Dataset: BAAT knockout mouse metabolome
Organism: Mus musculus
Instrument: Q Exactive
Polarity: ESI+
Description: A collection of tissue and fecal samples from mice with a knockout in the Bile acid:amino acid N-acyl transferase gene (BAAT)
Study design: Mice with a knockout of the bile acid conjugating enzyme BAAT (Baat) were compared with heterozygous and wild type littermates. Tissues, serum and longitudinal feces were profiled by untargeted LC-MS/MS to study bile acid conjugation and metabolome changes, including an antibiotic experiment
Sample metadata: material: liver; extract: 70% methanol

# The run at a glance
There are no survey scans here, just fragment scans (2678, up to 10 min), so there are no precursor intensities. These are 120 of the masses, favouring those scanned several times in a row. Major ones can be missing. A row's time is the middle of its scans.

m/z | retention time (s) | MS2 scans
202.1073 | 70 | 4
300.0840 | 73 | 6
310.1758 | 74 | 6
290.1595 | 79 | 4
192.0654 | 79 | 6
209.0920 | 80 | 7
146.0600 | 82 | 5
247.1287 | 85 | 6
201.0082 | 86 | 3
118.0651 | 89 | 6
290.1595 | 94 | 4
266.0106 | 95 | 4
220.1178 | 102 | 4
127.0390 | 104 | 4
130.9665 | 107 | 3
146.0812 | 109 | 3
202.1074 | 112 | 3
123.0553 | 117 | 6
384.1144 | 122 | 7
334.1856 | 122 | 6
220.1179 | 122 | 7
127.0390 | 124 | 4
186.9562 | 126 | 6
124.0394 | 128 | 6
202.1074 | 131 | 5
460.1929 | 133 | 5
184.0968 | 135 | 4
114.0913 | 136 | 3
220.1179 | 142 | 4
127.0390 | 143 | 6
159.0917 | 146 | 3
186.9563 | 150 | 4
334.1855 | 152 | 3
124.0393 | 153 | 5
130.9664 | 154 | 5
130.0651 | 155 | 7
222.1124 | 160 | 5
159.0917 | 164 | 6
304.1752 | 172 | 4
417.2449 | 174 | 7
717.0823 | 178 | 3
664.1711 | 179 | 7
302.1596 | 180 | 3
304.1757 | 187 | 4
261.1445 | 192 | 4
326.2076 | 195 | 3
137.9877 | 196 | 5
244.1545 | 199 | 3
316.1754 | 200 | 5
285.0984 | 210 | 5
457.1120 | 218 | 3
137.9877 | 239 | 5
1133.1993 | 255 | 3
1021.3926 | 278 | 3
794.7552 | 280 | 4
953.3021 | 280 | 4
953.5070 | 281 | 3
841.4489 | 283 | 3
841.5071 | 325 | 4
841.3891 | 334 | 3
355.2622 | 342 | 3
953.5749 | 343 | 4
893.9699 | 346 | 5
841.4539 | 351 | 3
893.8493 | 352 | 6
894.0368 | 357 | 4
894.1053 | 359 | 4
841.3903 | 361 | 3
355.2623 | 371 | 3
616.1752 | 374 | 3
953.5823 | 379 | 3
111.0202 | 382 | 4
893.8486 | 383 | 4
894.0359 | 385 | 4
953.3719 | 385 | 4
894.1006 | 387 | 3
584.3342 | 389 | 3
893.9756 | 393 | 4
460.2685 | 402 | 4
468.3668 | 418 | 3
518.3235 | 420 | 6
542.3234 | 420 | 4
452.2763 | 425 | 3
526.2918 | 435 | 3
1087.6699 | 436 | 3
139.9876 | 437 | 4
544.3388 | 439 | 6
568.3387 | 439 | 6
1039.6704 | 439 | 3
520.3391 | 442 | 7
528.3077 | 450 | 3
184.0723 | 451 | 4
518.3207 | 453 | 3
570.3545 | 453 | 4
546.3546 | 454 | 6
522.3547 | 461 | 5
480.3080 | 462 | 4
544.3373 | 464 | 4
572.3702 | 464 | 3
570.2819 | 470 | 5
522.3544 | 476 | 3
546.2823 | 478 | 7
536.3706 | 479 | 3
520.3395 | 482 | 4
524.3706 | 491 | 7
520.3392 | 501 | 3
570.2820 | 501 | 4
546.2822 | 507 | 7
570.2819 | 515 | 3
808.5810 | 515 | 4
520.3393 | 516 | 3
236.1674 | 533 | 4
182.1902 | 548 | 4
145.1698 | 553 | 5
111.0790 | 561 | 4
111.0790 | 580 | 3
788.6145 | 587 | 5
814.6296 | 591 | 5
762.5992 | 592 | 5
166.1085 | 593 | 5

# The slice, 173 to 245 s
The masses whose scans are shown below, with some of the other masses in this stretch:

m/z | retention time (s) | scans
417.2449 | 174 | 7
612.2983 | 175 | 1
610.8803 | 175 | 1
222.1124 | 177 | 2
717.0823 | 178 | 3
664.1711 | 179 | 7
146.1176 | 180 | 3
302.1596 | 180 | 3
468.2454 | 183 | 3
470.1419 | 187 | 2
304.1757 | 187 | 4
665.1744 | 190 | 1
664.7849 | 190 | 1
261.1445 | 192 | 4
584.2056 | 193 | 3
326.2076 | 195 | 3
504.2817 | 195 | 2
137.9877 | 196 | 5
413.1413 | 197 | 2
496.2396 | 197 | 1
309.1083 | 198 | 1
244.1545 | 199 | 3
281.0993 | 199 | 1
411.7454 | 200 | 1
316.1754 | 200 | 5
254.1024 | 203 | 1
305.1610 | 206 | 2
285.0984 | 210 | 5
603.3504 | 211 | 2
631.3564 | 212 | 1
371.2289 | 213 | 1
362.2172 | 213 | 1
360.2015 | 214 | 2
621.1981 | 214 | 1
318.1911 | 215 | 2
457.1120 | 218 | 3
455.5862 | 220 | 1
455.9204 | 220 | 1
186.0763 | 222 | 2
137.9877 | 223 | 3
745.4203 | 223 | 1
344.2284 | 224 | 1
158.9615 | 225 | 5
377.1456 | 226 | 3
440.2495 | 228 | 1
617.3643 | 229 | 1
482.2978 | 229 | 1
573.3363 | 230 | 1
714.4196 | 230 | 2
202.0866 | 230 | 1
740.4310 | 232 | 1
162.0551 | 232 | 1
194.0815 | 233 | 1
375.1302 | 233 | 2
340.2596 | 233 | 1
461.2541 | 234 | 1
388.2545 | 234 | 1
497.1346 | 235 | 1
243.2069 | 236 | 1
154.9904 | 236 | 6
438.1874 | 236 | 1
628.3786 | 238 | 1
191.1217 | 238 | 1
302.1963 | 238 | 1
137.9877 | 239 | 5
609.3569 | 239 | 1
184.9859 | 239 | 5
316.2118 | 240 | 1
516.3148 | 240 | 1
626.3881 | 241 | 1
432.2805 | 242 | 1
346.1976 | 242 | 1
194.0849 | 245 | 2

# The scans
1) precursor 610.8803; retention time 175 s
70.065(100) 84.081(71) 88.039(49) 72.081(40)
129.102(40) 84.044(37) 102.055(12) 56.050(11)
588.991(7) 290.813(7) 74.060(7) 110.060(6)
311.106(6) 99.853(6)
Small ions: 110.060 C6H8NO+, 102.055 C4H8NO2+, 88.039 C3H6NO2+, 84.081 C5H10N+, 84.044 C4H6NO+, 74.060 C3H8NO+, 72.081 C4H10N+, 70.065 C4H8N+, 56.050 C3H6N+. Commonly read as 84.081 (lysine or pipecolate immonium), 84.044 (glutamate or glutamine fragment), 70.065 (proline immonium), though other structures fit. Formula: undetermined. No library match.

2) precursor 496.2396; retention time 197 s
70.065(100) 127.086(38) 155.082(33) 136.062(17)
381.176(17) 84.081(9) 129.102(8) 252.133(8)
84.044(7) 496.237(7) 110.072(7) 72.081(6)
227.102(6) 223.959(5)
C22H34N5O8+; most likely C22H33N5O8 as [M+H]+. No structure assigned. Estimated probability 0.95. Likely class: Polypeptides.
Possible structures for C22H33N5O8 [M+H]+ (probability):
  NCC(=O)N1CCCC1C(=O)N1CCCC1C(=O)NC(CCC(=O)O)C(=O)N1CCCC1C(=O)O (in silico), p=20%
  none of these, p=80%
Peak assignments:
  m/z 70.065 C4H8N+
  m/z 72.081 C4H10N+
  m/z 84.044 C4H6NO+
  m/z 84.081 C5H10N+
  m/z 110.072 C5H8N3+
  m/z 127.086 C6H11N2O+
  m/z 136.062 C5H6N5+
  m/z 155.082 C7H11N2O2+
  m/z 227.102 C10H15N2O4+
  m/z 252.133 C12H18N3O3+
  m/z 381.176 C17H25N4O6+
  m/z 496.237 C22H34N5O8+ (precursor)

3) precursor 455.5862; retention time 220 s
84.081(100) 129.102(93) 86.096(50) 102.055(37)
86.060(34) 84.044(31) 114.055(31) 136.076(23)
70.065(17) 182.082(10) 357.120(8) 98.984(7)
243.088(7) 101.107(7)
Small ions: 114.055 C5H8NO2+, 102.055 C4H8NO2+, 101.107 C5H13N2+, 86.096 C5H12N+, 86.060 C4H8NO+, 84.081 C5H10N+, 84.044 C4H6NO+, 70.065 C4H8N+. Commonly read as 86.096 (leucine or isoleucine immonium), 84.081 (lysine or pipecolate immonium), 84.044 (glutamate or glutamine fragment), though other structures fit. Formula: undetermined. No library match.

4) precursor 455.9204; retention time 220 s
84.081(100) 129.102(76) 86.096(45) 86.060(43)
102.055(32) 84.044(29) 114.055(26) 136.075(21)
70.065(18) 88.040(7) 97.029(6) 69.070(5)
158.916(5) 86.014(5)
Small ions: 114.055 C5H8NO2+, 102.055 C4H8NO2+, 88.040 C3H6NO2+, 86.096 C5H12N+, 86.060 C4H8NO+, 84.081 C5H10N+, 84.044 C4H6NO+, 70.065 C4H8N+, 69.070 C5H9+. Commonly read as 86.096 (leucine or isoleucine immonium), 84.081 (lysine or pipecolate immonium), 84.044 (glutamate or glutamine fragment), though other structures fit. Formula: undetermined. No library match.

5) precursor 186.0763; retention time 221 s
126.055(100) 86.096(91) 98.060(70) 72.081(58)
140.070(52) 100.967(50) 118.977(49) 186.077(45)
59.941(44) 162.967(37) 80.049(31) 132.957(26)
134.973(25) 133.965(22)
Tentative composition C8H12NO4+. Estimated probability 0.54.
Peak assignments:
  m/z 72.081 C4H10N+
  m/z 80.049 C5H6N+
  m/z 86.096 C5H12N+ (loss of C3O4)
  m/z 98.060 C5H8NO+ (loss of C3H4O3)
  m/z 126.055 C6H8NO2+ (loss of C2H4O2)
  m/z 140.070 C7H10NO2+ (loss of CH2O2)
  m/z 186.077 C8H12NO4+ (precursor)

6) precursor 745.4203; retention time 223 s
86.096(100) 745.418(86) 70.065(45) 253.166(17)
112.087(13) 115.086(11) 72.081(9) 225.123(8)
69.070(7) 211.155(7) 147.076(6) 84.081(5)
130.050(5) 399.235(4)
Tentative composition C31H57N10O11+. Estimated probability 0.57.
Peak assignments:
  m/z 69.070 C5H9+
  m/z 70.065 C4H8N+
  m/z 72.081 C4H10N+
  m/z 84.081 C5H10N+
  m/z 86.096 C5H12N+
  m/z 112.087 C5H10N3+
  m/z 115.086 C5H11N2O+
  m/z 130.050 C5H8NO3+
  m/z 147.076 C5H11N2O3+
  m/z 211.155 C10H19N4O+
  m/z 225.123 C11H17N2O3+
  m/z 253.166 C12H21N4O2+
  m/z 745.418 C31H57N10O11+ (precursor)

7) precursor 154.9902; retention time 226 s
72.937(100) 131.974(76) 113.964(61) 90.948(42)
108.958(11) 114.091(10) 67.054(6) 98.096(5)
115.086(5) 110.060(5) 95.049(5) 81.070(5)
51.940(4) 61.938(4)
Likely inorganic or metal-containing ion. Estimated probability 0.80.

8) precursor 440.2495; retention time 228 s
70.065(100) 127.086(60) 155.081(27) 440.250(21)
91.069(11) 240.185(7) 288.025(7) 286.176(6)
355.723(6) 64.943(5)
C20H34N5O6+; most likely C20H33N5O6 as [M+H]+. No structure assigned. Estimated probability 0.97. Likely class: Polypeptides.
Possible structures for C20H33N5O6 [M+H]+ (probability):
  CCC(C)C(NC(=O)C1CCCN1C(=O)C1CCCN1C(=O)CN)C(=O)NCC(=O)O (in silico), p=8%
  CC(C)CC(NC(=O)C1CCCN1C(=O)C1CCCN1C(=O)CN)C(=O)NCC(=O)O (in silico), p=4%
  none of these, p=88%
Peak assignments:
  m/z 70.065 C4H8N+
  m/z 127.086 C6H11N2O+
  m/z 155.081 C7H11N2O2+
  m/z 286.176 C13H24N3O4+
  m/z 440.250 C20H34N5O6+ (precursor)

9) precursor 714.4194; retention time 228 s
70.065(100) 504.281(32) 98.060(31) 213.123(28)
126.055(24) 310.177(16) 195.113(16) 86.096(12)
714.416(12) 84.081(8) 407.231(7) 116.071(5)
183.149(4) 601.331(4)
Small ions: 126.055 C6H8NO2+, 116.071 C5H10NO2+, 98.060 C5H8NO+, 86.096 C5H12N+, 84.081 C5H10N+, 70.065 C4H8N+. Commonly read as 70.065 (proline immonium), though other structures fit. Formula: undetermined. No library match.

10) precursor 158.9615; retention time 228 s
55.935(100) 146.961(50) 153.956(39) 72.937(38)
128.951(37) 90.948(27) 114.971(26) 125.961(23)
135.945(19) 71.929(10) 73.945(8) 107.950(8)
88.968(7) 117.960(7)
Likely salt cluster ion. Estimated probability 0.80.

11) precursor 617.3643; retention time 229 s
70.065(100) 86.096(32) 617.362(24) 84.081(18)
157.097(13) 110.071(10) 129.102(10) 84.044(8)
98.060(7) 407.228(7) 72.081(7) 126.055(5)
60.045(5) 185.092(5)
C31H49N6O7+; most likely C31H48N6O7 as [M+H]+. No structure assigned. Estimated probability 0.76.
Possible structures for C31H48N6O7 [M+H]+ (probability):
  CC(C)CC(N)C(=O)N1CCCC1C(=O)N1CCCC1C(=O)N1CCCC1C(=O)N1CCCC1C(=O)N1CCCC1C(=O)O, p=16%
  CCC(C)C(N)C(=O)N1CCCC1C(=O)N1CCCC1C(=O)N1CCCC1C(=O)N1CCCC1C(=O)N1CCCC1C(=O)O (in silico), p=9%
  CCC(C)C(N)C(=O)N1CCCC1C(=O)N1CCCC1C(=O)NC(CCCCN)C(=O)NC(Cc1ccc(O)cc1)C(=O)O, p=4%
  none of these, p=71%
Peak assignments:
  m/z 60.045 C2H6NO+
  m/z 70.065 C4H8N+
  m/z 72.081 C4H10N+
  m/z 84.044 C4H6NO+
  m/z 84.081 C5H10N+
  m/z 86.096 C5H12N+
  m/z 98.060 C5H8NO+
  m/z 110.071 C5H8N3+
  m/z 126.055 C6H8NO2+
  m/z 157.097 C7H13N2O2+
  m/z 185.092 C8H13N2O3+
  m/z 407.228 C20H31N4O5+
  m/z 617.362 C31H49N6O7+ (precursor)

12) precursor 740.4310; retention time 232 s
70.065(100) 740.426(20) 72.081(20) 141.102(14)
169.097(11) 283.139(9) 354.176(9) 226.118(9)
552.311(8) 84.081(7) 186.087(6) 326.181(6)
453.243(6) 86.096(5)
Small ions: 169.097 C8H13N2O2+, 141.102 C7H13N2O+, 86.096 C5H12N+, 84.081 C5H10N+, 72.081 C4H10N+, 70.065 C4H8N+. Commonly read as 70.065 (proline immonium), though other structures fit. Formula: undetermined. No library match.

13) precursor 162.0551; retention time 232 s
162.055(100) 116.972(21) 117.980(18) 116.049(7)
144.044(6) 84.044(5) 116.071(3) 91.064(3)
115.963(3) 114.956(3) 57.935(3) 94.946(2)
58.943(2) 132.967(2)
C9H8NO2+; most likely C9H7NO2 as [M+H]+. No structure assigned.

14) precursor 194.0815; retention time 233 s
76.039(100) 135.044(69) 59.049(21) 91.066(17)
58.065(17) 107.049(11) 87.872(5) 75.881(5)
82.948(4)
[M+H]+ of C10H11NO3, probably Phenylacetylglycine, O=C(O)CNC(=O)Cc1ccccc1. Estimated probability 0.86.
Possible structures for C10H11NO3 [M+H]+ (probability):
  Phenylacetylglycine, O=C(O)CNC(=O)Cc1ccccc1, p=86%
  none of these, p=14%
Peak assignments:
  m/z 58.065 C3H8N+
  m/z 59.049 C3H7O+
  m/z 76.039 C2H6NO2+
  m/z 107.049 C7H7O+ (loss of C3H5NO2)
  m/z 135.044 C8H7O2+ (loss of C2H5NO)

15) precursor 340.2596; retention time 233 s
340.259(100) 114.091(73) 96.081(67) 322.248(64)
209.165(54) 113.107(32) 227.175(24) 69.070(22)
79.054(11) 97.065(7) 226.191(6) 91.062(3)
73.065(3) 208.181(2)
[M+H]+ of C18H33N3O3, probably O=C1CCCCCNC(=O)CCCCCNC(=O)CCCCCN1. Estimated probability 0.75. Likely class: Lactams.
Possible structures for C18H33N3O3 [M+H]+ (probability):
  O=C1CCCCCNC(=O)CCCCCNC(=O)CCCCCN1, p=75%
  none of these, p=25%
Peak assignments:
  m/z 69.070 C5H9+
  m/z 79.054 C6H7+
  m/z 96.081 C6H10N+
  m/z 97.065 C6H9O+
  m/z 113.107 C6H13N2+
  m/z 114.091 C6H12NO+
  m/z 209.165 C12H21N2O+
  m/z 226.191 C12H24N3O+
  m/z 227.175 C12H23N2O2+
  m/z 322.248 C18H32N3O2+ (loss of H2O)
  m/z 340.259 C18H34N3O3+ (precursor)

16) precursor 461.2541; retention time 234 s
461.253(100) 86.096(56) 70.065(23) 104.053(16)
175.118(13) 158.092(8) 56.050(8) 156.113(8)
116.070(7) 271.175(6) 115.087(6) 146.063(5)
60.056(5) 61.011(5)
C19H37N6O5S+; most likely C19H36N6O5S as [M+H]+. No structure assigned. Estimated probability 0.85. Likely class: Polypeptides.
Peak assignments:
  m/z 56.050 C3H6N+
  m/z 61.011 C2H5S+
  m/z 70.065 C4H8N+
  m/z 86.096 C5H12N+
  m/z 104.053 C4H10NS+
  m/z 115.087 C5H11N2O+
  m/z 116.070 C5H10NO2+
  m/z 146.063 C6H12NOS+
  m/z 156.113 C7H14N3O+
  m/z 158.092 C6H12N3O2+
  m/z 175.118 C6H15N4O2+
  m/z 461.253 C19H37N6O5S+ (precursor)

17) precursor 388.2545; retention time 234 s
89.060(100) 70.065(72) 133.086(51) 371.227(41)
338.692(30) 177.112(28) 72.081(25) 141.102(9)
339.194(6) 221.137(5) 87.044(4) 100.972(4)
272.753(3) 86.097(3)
Tentative composition C16H38NO9+. Estimated probability 0.80.
Peak assignments:
  m/z 87.044 C4H7O2+
  m/z 89.060 C4H9O2+
  m/z 133.086 C6H13O3+
  m/z 177.112 C8H17O4+
  m/z 371.227 C16H35O9+ (loss of NH3)

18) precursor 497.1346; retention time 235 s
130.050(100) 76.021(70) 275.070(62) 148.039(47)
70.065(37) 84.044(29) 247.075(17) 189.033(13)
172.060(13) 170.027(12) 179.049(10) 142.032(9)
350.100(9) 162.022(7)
C20H25N4O9S+; most likely C20H24N4O9S as [M+H]+. No structure assigned. Estimated probability 0.79. Likely class: Carboxylic acids and derivatives.
Peak assignments:
  m/z 70.065 C4H8N+
  m/z 76.021 C2H6NS+
  m/z 84.044 C4H6NO+
  m/z 130.050 C5H8NO3+
  m/z 142.032 C6H8NOS+
  m/z 148.039 C8H6NO2+
  m/z 162.022 C5H8NO3S+
  m/z 170.027 C7H8NO2S+
  m/z 172.060 C7H10NO4+
  m/z 350.100 C12H20N3O7S+

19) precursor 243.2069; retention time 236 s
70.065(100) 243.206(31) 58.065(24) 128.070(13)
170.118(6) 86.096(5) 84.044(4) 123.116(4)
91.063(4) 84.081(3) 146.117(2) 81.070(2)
Formula candidates: C13H27N2O2+, score 0.55. The first would be C13H26N2O2 as [M+H]+. Assuming C13H27N2O2+: peaks explained: 170.118 C9H16NO2+, 128.070 C6H10NO2+, 86.096 C5H12N+, 84.044 C4H6NO+, 70.065 C4H8N+, 58.065 C3H8N+. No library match.

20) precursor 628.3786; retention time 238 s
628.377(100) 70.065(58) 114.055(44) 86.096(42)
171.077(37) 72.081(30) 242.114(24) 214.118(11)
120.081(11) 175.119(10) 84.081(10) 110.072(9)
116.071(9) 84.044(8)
Small ions: 171.077 C7H11N2O3+, 116.071 C5H10NO2+, 114.055 C5H8NO2+, 86.096 C5H12N+, 84.081 C5H10N+, 84.044 C4H6NO+, 72.081 C4H10N+, 70.065 C4H8N+. Commonly read as 86.096 (leucine or isoleucine immonium), 84.081 (lysine or pipecolate immonium), 70.065 (proline immonium), though other structures fit. Formula candidates: C31H54N3O10+, score 0.29. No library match.

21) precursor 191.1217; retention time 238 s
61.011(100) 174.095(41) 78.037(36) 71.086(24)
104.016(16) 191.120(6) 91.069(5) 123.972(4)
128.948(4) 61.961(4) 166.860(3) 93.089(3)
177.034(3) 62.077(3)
C8H19N2OS+; most likely C8H18N2OS as [M+H]+. No structure assigned. Estimated probability 0.79.
Peak assignments:
  m/z 61.011 C2H5S+
  m/z 71.086 C5H11+
  m/z 78.037 C2H8NS+
  m/z 104.016 C3H6NOS+ (loss of C5H13N)
  m/z 174.095 C8H16NOS+ (loss of NH3)
  m/z 191.120 C8H19N2OS+ (precursor)

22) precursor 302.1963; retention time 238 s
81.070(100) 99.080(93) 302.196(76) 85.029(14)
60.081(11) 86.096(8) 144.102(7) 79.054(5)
C15H28NO5+; most likely C15H27NO5 as [M+H]+. No structure assigned. Estimated probability 0.74.
Peak assignments:
  m/z 60.081 C3H10N+
  m/z 79.054 C6H7+
  m/z 81.070 C6H9+
  m/z 85.029 C4H5O2+
  m/z 86.096 C5H12N+
  m/z 99.080 C6H11O+
  m/z 144.102 C7H14NO2+
  m/z 302.196 C15H28NO5+ (precursor)

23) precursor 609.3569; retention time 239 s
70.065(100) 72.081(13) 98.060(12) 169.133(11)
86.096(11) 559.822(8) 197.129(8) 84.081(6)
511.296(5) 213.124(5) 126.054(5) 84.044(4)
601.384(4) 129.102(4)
Small ions: 169.133 C9H17N2O+, 98.060 C5H8NO+, 86.096 C5H12N+, 84.081 C5H10N+, 72.081 C4H10N+, 70.065 C4H8N+. Commonly read as 70.065 (proline immonium), though other structures fit. Formula candidates: C27H50N6NaO8+, score 0.32. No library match.

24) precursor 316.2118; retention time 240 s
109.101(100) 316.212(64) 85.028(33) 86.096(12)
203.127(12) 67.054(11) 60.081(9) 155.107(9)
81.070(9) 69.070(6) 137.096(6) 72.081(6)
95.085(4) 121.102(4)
Tentatively the lipid CAR 9:1;O (C16H29NO5, [M+H]+). Estimated probability 0.56.
Peak assignments:
  m/z 60.081 C3H10N+
  m/z 67.054 C5H7+
  m/z 69.070 C5H9+
  m/z 72.081 C4H10N+
  m/z 81.070 C6H9+
  m/z 85.028 C4H5O2+
  m/z 86.096 C5H12N+
  m/z 95.085 C7H11+
  m/z 109.101 C8H13+
  m/z 121.102 C9H13+
  m/z 137.096 C9H13O+
  m/z 155.107 C9H15O2+
  m/z 203.127 C10H19O4+
  m/z 316.212 C16H30NO5+ (precursor)

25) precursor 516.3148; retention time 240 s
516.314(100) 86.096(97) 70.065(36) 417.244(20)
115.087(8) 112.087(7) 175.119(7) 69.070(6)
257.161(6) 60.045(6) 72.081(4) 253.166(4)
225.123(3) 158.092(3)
C22H42N7O7+; most likely C22H41N7O7 as [M+H]+. No structure assigned. Estimated probability 0.85.
Peak assignments:
  m/z 60.045 C2H6NO+
  m/z 69.070 C5H9+
  m/z 70.065 C4H8N+
  m/z 72.081 C4H10N+
  m/z 86.096 C5H12N+
  m/z 112.087 C5H10N3+
  m/z 115.087 C5H11N2O+
  m/z 175.119 C6H15N4O2+
  m/z 257.161 C11H21N4O3+
  m/z 417.244 C17H33N6O6+ (loss of C5H9NO)
  m/z 516.314 C22H42N7O7+ (precursor)

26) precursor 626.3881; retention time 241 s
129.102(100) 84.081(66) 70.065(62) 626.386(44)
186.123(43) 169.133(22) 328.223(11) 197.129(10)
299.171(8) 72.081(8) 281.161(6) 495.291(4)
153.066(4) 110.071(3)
C29H52N7O8+; most likely C29H51N7O8 as [M+H]+. No structure assigned. Estimated probability 0.73.
Peak assignments:
  m/z 70.065 C4H8N+
  m/z 72.081 C4H10N+
  m/z 84.081 C5H10N+
  m/z 169.133 C9H17N2O+
  m/z 186.123 C8H16N3O2+
  m/z 197.129 C10H17N2O2+
  m/z 281.161 C13H21N4O3+
  m/z 495.291 C23H39N6O6+
  m/z 626.386 C29H52N7O8+ (precursor)

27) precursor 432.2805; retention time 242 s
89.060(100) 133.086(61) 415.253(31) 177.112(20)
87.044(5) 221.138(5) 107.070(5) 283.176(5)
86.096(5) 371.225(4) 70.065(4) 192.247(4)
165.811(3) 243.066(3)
[M+NH4]+ of C18H38O10, probably Nonaethylene glycol, OCCOCCOCCOCCOCCOCCOCCOCCOCCO. Estimated probability 0.87. Likely class: Organooxygen compounds.
Possible structures for C18H38O10 [M+NH4]+ (probability):
  Nonaethylene glycol, OCCOCCOCCOCCOCCOCCOCCOCCOCCO, p=87%
  none of these, p=13%
Peak assignments:
  m/z 87.044 C4H7O2+
  m/z 89.060 C4H9O2+
  m/z 107.070 C4H11O3+
  m/z 133.086 C6H13O3+
  m/z 177.112 C8H17O4+
  m/z 221.138 C10H21O5+
  m/z 283.176 C12H27O7+
  m/z 415.253 C18H39O10+ (loss of NH3)

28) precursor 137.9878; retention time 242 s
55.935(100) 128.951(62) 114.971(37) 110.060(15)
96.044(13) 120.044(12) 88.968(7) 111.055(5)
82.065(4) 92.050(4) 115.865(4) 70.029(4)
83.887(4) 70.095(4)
Likely inorganic or metal-containing ion. Estimated probability 0.80.

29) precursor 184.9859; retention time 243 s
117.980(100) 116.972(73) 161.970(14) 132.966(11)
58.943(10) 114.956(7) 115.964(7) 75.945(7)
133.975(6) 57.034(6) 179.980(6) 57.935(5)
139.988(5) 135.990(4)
Likely inorganic or metal-containing ion. Estimated probability 0.80.

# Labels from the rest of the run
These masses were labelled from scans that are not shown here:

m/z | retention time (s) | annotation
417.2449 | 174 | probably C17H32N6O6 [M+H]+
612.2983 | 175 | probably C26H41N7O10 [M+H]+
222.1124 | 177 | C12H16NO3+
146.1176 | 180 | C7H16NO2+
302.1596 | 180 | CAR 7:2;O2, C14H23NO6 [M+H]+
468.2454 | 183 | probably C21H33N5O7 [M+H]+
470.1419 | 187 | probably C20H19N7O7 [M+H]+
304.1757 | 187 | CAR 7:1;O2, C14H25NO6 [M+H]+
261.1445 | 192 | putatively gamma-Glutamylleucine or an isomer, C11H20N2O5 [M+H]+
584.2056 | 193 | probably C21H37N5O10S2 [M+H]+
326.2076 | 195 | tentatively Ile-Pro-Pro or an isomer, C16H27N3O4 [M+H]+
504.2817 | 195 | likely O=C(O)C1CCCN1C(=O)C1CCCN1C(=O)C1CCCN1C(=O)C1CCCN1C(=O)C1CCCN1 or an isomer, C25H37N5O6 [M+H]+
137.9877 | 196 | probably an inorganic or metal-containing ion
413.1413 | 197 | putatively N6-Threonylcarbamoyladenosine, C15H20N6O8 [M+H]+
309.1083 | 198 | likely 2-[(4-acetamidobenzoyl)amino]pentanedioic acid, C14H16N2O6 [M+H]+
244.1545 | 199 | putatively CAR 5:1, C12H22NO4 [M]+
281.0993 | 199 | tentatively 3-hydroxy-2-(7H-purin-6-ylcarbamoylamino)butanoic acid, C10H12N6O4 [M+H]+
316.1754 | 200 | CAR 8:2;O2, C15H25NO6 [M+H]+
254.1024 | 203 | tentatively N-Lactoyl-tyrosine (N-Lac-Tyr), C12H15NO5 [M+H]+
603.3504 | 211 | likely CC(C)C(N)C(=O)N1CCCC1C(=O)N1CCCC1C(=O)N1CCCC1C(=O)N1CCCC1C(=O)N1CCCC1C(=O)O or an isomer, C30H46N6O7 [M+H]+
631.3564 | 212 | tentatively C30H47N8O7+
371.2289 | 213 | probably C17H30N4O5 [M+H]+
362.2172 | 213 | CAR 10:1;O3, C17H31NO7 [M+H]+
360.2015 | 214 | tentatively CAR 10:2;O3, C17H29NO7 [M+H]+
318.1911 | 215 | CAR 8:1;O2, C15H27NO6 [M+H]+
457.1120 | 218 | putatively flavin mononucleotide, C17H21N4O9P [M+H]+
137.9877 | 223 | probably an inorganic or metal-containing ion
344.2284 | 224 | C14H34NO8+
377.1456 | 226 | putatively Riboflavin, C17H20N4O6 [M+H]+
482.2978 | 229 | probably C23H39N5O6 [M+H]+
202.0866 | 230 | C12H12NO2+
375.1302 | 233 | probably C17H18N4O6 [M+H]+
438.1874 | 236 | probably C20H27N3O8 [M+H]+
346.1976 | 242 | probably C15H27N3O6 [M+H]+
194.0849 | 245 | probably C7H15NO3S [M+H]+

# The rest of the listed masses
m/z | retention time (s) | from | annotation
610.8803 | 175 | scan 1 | no label
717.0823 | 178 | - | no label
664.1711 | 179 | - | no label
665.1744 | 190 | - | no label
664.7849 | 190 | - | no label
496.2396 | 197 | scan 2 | probably C22H33N5O8 [M+H]+
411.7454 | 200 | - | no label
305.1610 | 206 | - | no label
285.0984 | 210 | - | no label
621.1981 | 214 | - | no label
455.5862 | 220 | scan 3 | no label
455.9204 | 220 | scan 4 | no label
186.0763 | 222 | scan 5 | tentatively C8H12NO4+
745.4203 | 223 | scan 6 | tentatively C31H57N10O11+
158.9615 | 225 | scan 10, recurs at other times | probably a salt cluster ion (perhaps background, or a peak's tail)
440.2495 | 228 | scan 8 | probably C20H33N5O6 [M+H]+
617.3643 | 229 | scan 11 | probably C31H48N6O7 [M+H]+
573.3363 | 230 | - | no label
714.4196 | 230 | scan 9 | no label
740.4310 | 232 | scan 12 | no label
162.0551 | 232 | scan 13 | probably C9H7NO2 [M+H]+
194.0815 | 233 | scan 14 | likely Phenylacetylglycine, C10H11NO3 [M+H]+
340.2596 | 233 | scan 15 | likely O=C1CCCCCNC(=O)CCCCCNC(=O)CCCCCN1, C18H33N3O3 [M+H]+, usually a lab contaminant
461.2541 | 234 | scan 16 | probably C19H36N6O5S [M+H]+
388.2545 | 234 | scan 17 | tentatively C16H38NO9+
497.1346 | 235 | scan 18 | probably C20H24N4O9S [M+H]+
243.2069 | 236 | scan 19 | no label
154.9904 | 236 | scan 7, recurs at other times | probably an inorganic or metal-containing ion (perhaps background, or a peak's tail)
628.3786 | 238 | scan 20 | no label
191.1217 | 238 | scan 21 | probably C8H18N2OS [M+H]+
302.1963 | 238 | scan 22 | probably C15H27NO5 [M+H]+
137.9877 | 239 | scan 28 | probably an inorganic or metal-containing ion
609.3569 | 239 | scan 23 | no label
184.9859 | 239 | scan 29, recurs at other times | probably an inorganic or metal-containing ion (perhaps background, or a peak's tail)
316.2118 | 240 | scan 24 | tentatively CAR 9:1;O, C16H29NO5 [M+H]+
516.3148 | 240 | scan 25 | probably C22H41N7O7 [M+H]+
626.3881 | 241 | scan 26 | probably C29H51N7O8 [M+H]+
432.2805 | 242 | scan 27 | likely Nonaethylene glycol, C18H38O10 [M+NH4]+, usually a lab contaminant